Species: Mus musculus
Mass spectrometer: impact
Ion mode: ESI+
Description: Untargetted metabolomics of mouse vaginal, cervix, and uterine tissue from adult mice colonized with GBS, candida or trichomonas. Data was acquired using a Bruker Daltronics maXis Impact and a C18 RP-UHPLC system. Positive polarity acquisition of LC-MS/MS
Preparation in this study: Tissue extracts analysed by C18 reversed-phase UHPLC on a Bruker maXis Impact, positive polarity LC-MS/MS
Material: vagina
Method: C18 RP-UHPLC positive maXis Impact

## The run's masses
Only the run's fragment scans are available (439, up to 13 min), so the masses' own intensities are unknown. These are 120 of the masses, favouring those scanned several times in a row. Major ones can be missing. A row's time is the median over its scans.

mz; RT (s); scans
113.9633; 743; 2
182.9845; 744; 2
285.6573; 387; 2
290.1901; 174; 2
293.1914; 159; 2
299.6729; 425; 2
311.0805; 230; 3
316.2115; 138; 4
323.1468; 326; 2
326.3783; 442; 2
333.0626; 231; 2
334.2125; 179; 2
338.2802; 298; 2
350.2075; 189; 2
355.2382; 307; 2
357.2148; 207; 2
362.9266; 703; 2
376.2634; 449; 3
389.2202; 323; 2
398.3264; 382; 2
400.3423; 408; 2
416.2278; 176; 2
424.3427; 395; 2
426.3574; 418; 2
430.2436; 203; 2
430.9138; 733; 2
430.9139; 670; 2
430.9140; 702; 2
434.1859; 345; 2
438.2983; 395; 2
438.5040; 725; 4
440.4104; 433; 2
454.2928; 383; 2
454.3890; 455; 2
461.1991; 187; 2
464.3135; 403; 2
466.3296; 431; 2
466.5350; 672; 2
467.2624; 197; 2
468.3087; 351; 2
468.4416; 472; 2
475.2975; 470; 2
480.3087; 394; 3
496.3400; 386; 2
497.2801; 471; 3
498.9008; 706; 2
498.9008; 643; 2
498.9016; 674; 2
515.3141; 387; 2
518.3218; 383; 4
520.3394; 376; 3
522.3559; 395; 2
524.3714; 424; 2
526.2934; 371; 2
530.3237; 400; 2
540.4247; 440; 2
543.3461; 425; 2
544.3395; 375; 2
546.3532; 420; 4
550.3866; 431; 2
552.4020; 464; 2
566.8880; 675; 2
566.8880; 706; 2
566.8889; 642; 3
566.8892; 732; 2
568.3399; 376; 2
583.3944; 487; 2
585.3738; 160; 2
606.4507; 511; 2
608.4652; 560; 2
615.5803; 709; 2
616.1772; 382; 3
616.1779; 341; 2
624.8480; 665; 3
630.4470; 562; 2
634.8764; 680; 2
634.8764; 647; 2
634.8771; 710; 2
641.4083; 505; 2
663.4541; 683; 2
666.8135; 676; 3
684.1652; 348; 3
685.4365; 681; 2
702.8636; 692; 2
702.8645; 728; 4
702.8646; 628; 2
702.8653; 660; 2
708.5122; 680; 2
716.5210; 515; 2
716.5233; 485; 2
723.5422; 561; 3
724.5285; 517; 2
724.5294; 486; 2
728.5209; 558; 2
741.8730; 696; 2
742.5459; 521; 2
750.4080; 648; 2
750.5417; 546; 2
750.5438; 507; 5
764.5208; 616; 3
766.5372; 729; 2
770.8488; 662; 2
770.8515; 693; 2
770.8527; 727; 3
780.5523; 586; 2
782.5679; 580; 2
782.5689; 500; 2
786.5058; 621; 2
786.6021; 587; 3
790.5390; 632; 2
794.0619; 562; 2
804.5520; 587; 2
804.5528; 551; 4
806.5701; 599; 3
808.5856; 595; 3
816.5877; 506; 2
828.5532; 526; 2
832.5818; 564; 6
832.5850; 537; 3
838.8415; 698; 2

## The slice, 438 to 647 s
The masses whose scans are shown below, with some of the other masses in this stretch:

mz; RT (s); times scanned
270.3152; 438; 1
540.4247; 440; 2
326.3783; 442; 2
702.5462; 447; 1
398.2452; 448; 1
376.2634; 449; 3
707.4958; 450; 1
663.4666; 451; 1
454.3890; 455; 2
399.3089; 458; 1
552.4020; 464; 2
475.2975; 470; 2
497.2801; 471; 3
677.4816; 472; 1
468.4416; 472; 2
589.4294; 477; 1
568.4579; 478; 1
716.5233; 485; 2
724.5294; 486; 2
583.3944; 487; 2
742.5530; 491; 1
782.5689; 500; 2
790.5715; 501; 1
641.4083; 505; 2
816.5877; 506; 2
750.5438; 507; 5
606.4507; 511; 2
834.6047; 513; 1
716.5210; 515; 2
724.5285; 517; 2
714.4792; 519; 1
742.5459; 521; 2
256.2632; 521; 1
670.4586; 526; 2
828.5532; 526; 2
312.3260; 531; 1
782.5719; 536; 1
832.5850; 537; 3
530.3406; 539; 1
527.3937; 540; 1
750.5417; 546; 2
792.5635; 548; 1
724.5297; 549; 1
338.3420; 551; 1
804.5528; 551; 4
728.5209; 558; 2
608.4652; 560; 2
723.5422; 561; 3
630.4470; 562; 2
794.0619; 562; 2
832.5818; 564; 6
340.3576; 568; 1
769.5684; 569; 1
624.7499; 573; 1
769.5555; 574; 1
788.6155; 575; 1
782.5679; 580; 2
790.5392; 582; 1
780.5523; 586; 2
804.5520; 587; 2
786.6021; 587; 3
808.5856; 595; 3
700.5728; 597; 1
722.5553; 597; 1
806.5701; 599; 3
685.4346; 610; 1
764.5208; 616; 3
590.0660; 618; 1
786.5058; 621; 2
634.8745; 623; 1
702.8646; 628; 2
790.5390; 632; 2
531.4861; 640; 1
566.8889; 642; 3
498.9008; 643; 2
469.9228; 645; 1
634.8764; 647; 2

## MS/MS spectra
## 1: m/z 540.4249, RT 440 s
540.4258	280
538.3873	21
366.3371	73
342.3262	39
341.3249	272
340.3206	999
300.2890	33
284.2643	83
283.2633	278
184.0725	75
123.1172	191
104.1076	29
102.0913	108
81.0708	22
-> Likely formula C31H57NO6 ([M+H]+, ion C31H58NO6+). Class: Fatty Acyls.
Assigned peaks: m/z 540.4258 C31H58NO6+ precursor | m/z 366.3371 C23H44NO2+ | m/z 340.3206 C21H42NO2+ | m/z 283.2633 C18H35O2+ | m/z 123.1172 C9H15+ | m/z 102.0913 C5H12NO+
Ranked candidates for C31H57NO6 [M+H]+: CCCCCCCCCCCCCCCC(=O)OCCN1C(C)(C)CC(OC(=O)CCC(=O)O)CC1(C)C (in silico): 0.23 | none of these: 0.77

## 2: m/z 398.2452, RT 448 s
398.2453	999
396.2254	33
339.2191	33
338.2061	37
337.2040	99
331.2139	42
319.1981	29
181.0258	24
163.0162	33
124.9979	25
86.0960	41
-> The ion is C26H33NNaO+. This ion alone may not settle the call.

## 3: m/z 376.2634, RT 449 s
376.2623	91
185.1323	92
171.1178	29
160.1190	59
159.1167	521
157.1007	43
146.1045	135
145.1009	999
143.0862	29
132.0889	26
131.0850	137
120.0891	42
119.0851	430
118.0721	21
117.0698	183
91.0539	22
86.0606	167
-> Likely formula C26H33NO ([M+H]+, ion C26H34NO+).
Assigned peaks: m/z 376.2623 C26H34NO+ precursor | m/z 185.1323 C14H17+ | m/z 159.1167 C12H15+ | m/z 157.1007 C12H13+ | m/z 145.1009 C11H13+ | m/z 131.0850 C10H11+ | m/z 119.0851 C9H11+ | m/z 117.0698 C9H9+ | m/z 86.0606 C4H8NO+

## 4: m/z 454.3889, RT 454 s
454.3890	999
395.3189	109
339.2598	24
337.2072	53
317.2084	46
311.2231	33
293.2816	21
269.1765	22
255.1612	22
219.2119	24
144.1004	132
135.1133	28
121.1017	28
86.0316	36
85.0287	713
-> The ion is C27H52NO4+. Class: Fatty Acyls. A better scan would help confirm this.
Assigned peaks: m/z 454.3890 C27H52NO4+ precursor | m/z 85.0287 C4H5O2+

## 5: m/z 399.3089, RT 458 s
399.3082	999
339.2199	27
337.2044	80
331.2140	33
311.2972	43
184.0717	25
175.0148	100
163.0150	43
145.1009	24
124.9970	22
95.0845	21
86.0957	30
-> Low-mass fragments fit 145.1009 C11H13+, 86.0957 C5H12N+.

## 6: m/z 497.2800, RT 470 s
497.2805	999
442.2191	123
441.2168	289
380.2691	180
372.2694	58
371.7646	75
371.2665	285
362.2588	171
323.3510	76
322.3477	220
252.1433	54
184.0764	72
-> Best ion formula, uncertain: C24H41N4O5S+. A better scan would help confirm this.

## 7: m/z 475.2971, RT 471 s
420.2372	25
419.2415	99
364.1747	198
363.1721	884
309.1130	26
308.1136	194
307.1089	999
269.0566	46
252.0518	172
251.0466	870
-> Likely formula C28H43O4P ([M+H]+, ion C28H44O4P+).
Assigned peaks: m/z 363.1721 C20H28O4P+ | m/z 307.1089 C16H20O4P+ | m/z 251.0466 C12H12O4P+

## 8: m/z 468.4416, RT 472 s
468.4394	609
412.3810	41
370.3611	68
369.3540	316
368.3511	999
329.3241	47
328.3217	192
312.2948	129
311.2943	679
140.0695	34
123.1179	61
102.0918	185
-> Tentatively CCCCCCCCCCCCCCCCCC(=O)OCCN1C(C)(C)CC(O)CC1(C)C or a related isomer (C29H57NO3, [M+H]+). Class: Fatty Acyls.
Assigned peaks: m/z 468.4394 C29H58NO3+ precursor | m/z 368.3511 C23H46NO2+ | m/z 328.3217 C20H42NO2+ | m/z 311.2943 C20H39O2+ | m/z 102.0918 C5H12NO+

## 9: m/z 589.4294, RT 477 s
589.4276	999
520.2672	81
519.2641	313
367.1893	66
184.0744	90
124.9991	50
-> Best ion formula, uncertain: C32H61O9+. A better scan would help confirm this.

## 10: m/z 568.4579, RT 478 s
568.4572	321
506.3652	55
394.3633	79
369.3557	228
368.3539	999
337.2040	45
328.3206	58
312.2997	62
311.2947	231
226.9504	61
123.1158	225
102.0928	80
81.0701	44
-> Best ion formula, uncertain: C33H62NO6+. A better scan would help confirm this.

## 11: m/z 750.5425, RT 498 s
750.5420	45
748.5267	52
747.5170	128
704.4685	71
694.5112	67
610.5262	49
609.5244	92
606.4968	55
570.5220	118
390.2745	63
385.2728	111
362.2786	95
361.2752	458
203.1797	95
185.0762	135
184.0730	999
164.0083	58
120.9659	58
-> The ion is C43H77NO7P+. Class: Glycerophospholipids. A better scan would help confirm this.
Assigned peaks: m/z 750.5420 C43H77NO7P+ precursor | m/z 609.5244 C41H69O3+ | m/z 570.5220 C38H68NO2+ | m/z 390.2745 C20H41NO4P+ | m/z 385.2728 C25H37O3+ | m/z 361.2752 C26H35N+• | m/z 203.1797 C15H23+

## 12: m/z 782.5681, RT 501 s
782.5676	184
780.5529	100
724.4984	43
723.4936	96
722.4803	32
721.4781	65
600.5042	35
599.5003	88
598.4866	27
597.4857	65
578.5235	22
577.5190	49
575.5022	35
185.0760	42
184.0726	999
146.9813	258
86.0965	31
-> Best ion formula, uncertain: C44H81NO8P+.
Assigned peaks: m/z 782.5676 C44H81NO8P+ precursor | m/z 723.4936 C41H72O8P+ loss of C3H9N | m/z 599.5003 C39H67O4+ | m/z 577.5190 C37H69O4+

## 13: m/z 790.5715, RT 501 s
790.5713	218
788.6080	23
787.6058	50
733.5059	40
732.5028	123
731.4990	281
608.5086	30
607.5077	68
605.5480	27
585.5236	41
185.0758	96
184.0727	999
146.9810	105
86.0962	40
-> Best ion formula, uncertain: C44H82NNaO7P+.
Assigned peaks: m/z 790.5713 C44H82NNaO7P+ precursor | m/z 731.4990 C41H73NaO7P+ loss of C3H9N | m/z 607.5077 C41H67O3+ | m/z 585.5236 C39H69O3+ | m/z 146.9810 C2H5NaO4P+ | m/z 86.0962 C5H12N+

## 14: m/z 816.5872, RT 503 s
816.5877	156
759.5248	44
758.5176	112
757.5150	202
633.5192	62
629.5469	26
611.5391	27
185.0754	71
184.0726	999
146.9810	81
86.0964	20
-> Best ion formula, uncertain: C46H84NNaO7P+. Class: Glycerophospholipids.
Assigned peaks: m/z 816.5877 C46H84NNaO7P+ precursor | m/z 758.5176 C43H76NaO7P+• | m/z 757.5150 C43H75NaO7P+ loss of C3H9N | m/z 146.9810 C2H5NaO4P+

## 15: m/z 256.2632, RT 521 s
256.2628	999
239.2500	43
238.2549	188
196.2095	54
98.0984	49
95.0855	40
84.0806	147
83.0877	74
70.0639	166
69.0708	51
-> The ion is C16H34NO+. A better scan would help confirm this.

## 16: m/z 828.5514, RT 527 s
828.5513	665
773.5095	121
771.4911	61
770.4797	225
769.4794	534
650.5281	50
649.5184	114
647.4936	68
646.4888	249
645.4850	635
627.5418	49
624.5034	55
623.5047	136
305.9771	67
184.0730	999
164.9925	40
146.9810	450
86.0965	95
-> Best ion formula, uncertain: C46H80NNaO8P+.
Assigned peaks: m/z 771.4911 C43H73NaO8P+ loss of C3H7N | m/z 769.4794 C43H71NaO8P+ loss of C3H9N | m/z 649.5184 C43H69O4+ | m/z 305.9771 C10H6NNaO7P+ | m/z 146.9810 C2H5NaO4P+ | m/z 86.0965 C5H12N+

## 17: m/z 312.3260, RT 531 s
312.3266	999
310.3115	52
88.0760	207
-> Likely formula C20H41NO ([M+H]+, ion C20H42NO+).
Assigned peaks: m/z 312.3266 C20H42NO+ precursor | m/z 88.0760 C4H10NO+
Ranked candidates for C20H41NO [M+H]+: 4-hexadecylmorpholine, CCCCCCCCCCCCCCCCN1CCOCC1: 0.20 | none of these: 0.80

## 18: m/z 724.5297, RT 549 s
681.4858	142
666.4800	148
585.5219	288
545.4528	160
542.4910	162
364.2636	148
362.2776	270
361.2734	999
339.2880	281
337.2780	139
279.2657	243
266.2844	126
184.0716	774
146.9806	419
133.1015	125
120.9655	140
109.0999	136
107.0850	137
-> The ion is C41H75NO7P+.

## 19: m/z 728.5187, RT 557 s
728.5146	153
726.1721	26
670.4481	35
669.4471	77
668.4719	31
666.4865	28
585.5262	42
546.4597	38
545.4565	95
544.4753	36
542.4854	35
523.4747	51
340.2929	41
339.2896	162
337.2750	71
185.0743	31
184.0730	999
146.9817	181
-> Likely formula C40H74NO8P ([M+H]+, ion C40H75NO8P+).
Assigned peaks: m/z 728.5146 C40H75NO8P+ precursor | m/z 669.4471 C37H66O8P+ loss of C3H9N | m/z 545.4565 C35H61O4+ | m/z 339.2896 C21H39O3+

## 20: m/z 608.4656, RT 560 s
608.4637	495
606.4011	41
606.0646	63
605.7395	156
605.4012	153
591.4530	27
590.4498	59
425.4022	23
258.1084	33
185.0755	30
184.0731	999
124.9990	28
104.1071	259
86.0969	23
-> [M+H]+ of LPC 24:0, C32H66NO7P (rule-based lipid annotation). Branching and the place of the chain on the backbone are not determined.
Assigned peaks: m/z 608.4637 C32H67NO7P+ precursor | m/z 104.1071 C5H14NO+

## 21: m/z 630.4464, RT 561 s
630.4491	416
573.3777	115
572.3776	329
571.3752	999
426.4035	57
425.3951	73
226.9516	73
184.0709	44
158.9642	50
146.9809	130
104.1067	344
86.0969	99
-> Comes out with scan 20, and the two masses fit one molecule, C32H66NO7P, as [M+H]+ there and [M+Na]+ here. The ion is then C32H66NNaO7P+.

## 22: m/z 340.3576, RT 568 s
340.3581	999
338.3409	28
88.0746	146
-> Likely formula C22H45NO ([M+H]+, ion C22H46NO+). A better scan would help confirm this.
Assigned peaks: m/z 340.3581 C22H46NO+ precursor | m/z 88.0746 C4H10NO+
Ranked candidates for C22H45NO [M+H]+: N-octadecylbutanamide, CCCCCCCCCCCCCCCCCCNC(=O)CCC: 0.32 | 4-octadecylmorpholine, CCCCCCCCCCCCCCCCCCN1CCOCC1: 0.04 | Docosanamide, CCCCCCCCCCCCCCCCCCCCCC(N)=O: 0.03 | 2-methyl-N-octadecylpropanamide, CCCCCCCCCCCCCCCCCCNC(=O)C(C)C: 0.03 | none of these: 0.58

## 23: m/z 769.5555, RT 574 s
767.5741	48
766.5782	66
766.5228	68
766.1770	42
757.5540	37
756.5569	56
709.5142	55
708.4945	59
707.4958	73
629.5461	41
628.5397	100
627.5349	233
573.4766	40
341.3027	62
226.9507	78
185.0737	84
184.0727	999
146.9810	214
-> Best ion formula, uncertain: C43H79NO8P+. The selected precursor is its M+1 isotope peak.

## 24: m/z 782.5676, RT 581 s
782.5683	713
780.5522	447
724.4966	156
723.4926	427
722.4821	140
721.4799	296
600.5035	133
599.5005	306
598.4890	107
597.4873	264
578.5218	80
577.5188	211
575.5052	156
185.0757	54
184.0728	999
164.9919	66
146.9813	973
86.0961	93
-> Best ion formula, uncertain: C42H82NNaO8P+.
Assigned peaks: m/z 782.5683 C42H82NNaO8P+ precursor | m/z 723.4926 C39H73NaO8P+ loss of C3H9N | m/z 597.4873 C39H65O4+ | m/z 577.5188 C37H69O4+ | m/z 575.5052 C40H65NO+• | m/z 164.9919 C2H7NaO5P+ | m/z 146.9813 C2H5NaO4P+ | m/z 86.0961 C5H12N+

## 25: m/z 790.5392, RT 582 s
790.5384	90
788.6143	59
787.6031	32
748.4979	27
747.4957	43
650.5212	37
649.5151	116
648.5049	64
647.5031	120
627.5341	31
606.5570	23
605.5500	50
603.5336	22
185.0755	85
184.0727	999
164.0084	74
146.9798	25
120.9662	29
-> Best ion formula, uncertain: C45H77NO8P+. A better scan would help confirm this.
Assigned peaks: m/z 790.5384 C45H77NO8P+ precursor | m/z 747.4957 C43H72O8P+ loss of C2H5N | m/z 647.5031 C43H67O4+ | m/z 605.5500 C39H73O4+

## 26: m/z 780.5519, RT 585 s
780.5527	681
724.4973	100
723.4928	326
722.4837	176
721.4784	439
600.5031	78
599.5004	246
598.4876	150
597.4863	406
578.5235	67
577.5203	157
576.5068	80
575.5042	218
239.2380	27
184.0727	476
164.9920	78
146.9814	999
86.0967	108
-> A weak lead: PC 34:2, C42H80NO8P, [M+Na]+.
Assigned peaks: m/z 723.4928 C39H73NaO8P+ loss of C3H7N | m/z 721.4784 C39H71NaO8P+ loss of C3H9N | m/z 575.5042 C37H67O4+ | m/z 164.9920 C2H7NaO5P+ | m/z 146.9814 C2H5NaO4P+ | m/z 86.0967 C5H12N+

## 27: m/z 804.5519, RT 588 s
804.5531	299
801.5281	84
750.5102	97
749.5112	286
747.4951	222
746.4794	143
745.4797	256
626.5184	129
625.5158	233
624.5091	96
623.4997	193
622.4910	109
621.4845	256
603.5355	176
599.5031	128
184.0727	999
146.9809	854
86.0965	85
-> Probably PC 38:7, C46H78NO8P, as [M+H]+. A better scan would help confirm this.
Assigned peaks: m/z 804.5531 C46H79NO8P+ precursor | m/z 749.5112 C43H74O8P+ loss of C3H5N | m/z 747.4951 C43H72O8P+ loss of C3H7N | m/z 745.4797 C43H70O8P+ loss of C3H9N | m/z 624.5091 C37H71NO4P+ | m/z 603.5355 C39H71O4+ | m/z 599.5031 C39H67O4+ | m/z 86.0965 C5H12N+

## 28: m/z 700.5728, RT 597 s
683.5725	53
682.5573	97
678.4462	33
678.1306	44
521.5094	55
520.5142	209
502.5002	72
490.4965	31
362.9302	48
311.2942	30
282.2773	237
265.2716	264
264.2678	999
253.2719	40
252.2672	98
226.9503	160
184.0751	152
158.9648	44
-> Fragments are those of a hexosylceramide. Mass fits HexCer 18:1;O2/16:0, C40H77NO8, as [M+H]+. Double-bond positions are not determined.
Assigned peaks: m/z 521.5094 C38H65+ | m/z 264.2678 C18H34N+ | m/z 252.2672 C17H34N+

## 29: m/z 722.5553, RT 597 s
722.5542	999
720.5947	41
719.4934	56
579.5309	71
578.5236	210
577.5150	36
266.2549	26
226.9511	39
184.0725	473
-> Appears at about the same time as scan 28, and together they fit one molecule, C40H77NO8, as [M+H]+ there and [M+Na]+ here. From this scan alone: Formula candidates: C40H77NNaO8+, score 0.10.

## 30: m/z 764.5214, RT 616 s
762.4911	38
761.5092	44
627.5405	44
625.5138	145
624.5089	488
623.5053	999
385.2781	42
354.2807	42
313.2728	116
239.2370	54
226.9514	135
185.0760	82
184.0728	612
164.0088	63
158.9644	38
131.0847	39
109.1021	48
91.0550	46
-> The ion is C43H75NO8P+.

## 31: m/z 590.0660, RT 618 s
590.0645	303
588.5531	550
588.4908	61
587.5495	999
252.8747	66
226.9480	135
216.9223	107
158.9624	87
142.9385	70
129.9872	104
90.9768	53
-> Likely inorganic or metal-containing ion. A better scan would help confirm this.

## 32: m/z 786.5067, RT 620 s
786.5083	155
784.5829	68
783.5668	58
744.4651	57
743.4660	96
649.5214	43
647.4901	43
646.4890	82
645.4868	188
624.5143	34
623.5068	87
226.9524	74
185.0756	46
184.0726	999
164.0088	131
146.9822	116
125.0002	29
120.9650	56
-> Best ion formula, uncertain: C43H74NNaO8P+. A better scan would help confirm this.
Assigned peaks: m/z 786.5083 C43H74NNaO8P+ precursor | m/z 164.0088 C2H8NNaO4P+ | m/z 146.9822 C2H5NaO4P+

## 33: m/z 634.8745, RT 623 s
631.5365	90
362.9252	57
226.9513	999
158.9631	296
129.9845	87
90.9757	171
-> Likely salt cluster ion.

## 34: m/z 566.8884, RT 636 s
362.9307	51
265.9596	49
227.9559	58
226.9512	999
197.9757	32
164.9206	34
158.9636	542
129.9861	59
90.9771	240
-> Likely salt cluster ion.

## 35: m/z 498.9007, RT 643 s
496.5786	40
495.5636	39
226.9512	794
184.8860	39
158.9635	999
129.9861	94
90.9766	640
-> Likely salt cluster ion.

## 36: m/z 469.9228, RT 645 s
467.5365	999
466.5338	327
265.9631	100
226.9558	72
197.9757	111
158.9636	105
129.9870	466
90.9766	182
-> Likely inorganic or metal-containing ion.

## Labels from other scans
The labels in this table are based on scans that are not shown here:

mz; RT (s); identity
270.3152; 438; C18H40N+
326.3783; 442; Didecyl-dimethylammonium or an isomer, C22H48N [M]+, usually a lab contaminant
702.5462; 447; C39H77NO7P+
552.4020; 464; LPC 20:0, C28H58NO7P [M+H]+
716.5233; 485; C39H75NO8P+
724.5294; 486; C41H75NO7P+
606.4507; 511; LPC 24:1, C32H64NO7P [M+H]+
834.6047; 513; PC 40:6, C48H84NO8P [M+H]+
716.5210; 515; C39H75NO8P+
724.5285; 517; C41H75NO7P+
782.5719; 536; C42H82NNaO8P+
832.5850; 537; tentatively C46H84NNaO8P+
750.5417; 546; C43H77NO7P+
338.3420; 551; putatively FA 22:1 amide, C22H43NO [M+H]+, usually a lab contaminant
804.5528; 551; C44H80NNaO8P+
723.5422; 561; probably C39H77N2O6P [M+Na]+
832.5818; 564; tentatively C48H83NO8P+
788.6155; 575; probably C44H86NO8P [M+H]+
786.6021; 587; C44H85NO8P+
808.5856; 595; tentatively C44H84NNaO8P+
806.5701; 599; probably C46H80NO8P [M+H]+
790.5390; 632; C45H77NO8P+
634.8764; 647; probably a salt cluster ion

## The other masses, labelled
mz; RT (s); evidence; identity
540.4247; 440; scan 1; probably C31H57NO6 [M+H]+
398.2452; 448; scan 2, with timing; probably [M+Na]+ of the molecule that gives 376.2634 (C26H33NO)
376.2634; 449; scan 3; probably C26H33NO [M+H]+
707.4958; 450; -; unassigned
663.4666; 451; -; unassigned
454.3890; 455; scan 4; probably C27H52NO4+
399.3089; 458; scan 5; unassigned
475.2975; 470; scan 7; probably C28H43O4P [M+H]+
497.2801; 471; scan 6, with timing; tentatively C24H41N4O5S+, though it may just be [M+Na]+ of the molecule that gives 475.2975 (C28H43O4P)
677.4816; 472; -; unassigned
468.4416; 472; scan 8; tentatively CCCCCCCCCCCCCCCCCC(=O)OCCN1C(C)(C)CC(O)CC1(C)C or an isomer, C29H57NO3 [M+H]+, usually a lab contaminant
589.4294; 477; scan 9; tentatively C32H61O9+
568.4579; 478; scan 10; tentatively C33H62NO6+
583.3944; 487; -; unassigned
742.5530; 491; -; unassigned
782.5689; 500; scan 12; tentatively C44H81NO8P+
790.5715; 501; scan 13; tentatively C44H82NNaO7P+
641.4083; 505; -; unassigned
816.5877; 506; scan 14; tentatively C46H84NNaO7P+
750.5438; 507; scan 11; probably C43H77NO7P+
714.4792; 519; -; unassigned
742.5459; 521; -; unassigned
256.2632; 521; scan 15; probably C16H34NO+
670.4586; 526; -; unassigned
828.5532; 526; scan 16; tentatively C46H80NNaO8P+
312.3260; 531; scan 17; probably C20H41NO [M+H]+
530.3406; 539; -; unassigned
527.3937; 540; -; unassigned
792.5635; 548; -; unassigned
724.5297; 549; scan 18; probably C41H75NO7P+
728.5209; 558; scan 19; probably C40H74NO8P [M+H]+
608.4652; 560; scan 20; LPC 24:0, C32H66NO7P [M+H]+
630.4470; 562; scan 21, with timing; probably [M+Na]+ of the molecule that gives 608.4652 (LPC 24:0)
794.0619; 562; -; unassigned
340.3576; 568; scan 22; probably C22H45NO [M+H]+
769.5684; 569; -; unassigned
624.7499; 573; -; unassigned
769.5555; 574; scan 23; perhaps an isotope peak of C43H79NO8P+
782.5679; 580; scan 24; tentatively C42H82NNaO8P+
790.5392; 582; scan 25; tentatively C45H77NO8P+
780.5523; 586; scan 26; tentatively PC 34:2, C42H80NO8P [M+Na]+
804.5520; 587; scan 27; likely PC 38:7, C46H78NO8P [M+H]+
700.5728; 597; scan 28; HexCer 18:1;O2/16:0, C40H77NO8 [M+H]+
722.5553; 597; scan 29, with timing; probably [M+Na]+ of the molecule that gives 700.5728 (HexCer 18:1;O2/16:0)
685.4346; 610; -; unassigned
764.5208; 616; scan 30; probably C43H75NO8P+
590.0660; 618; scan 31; probably an inorganic or metal-containing ion
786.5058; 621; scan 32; tentatively C43H74NNaO8P+
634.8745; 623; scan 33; probably a salt cluster ion
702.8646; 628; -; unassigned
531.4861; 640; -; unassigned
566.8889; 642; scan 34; probably a salt cluster ion
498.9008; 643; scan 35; probably a salt cluster ion
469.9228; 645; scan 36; probably an inorganic or metal-containing ion

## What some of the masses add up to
- At 449 s, 2 masses probably come from one molecule, C26H33NO: 376.2634 [M+H]+ and 398.2452 [M+Na]+.
- At 560 s, 2 masses probably come from one molecule, LPC 24:0 (C32H66NO7P): 608.4652 [M+H]+ and 630.4470 [M+Na]+.
- At 597 s, 2 masses probably come from one molecule, HexCer 18:1;O2/16:0 (C40H77NO8): 700.5728 [M+H]+ and 722.5553 [M+Na]+.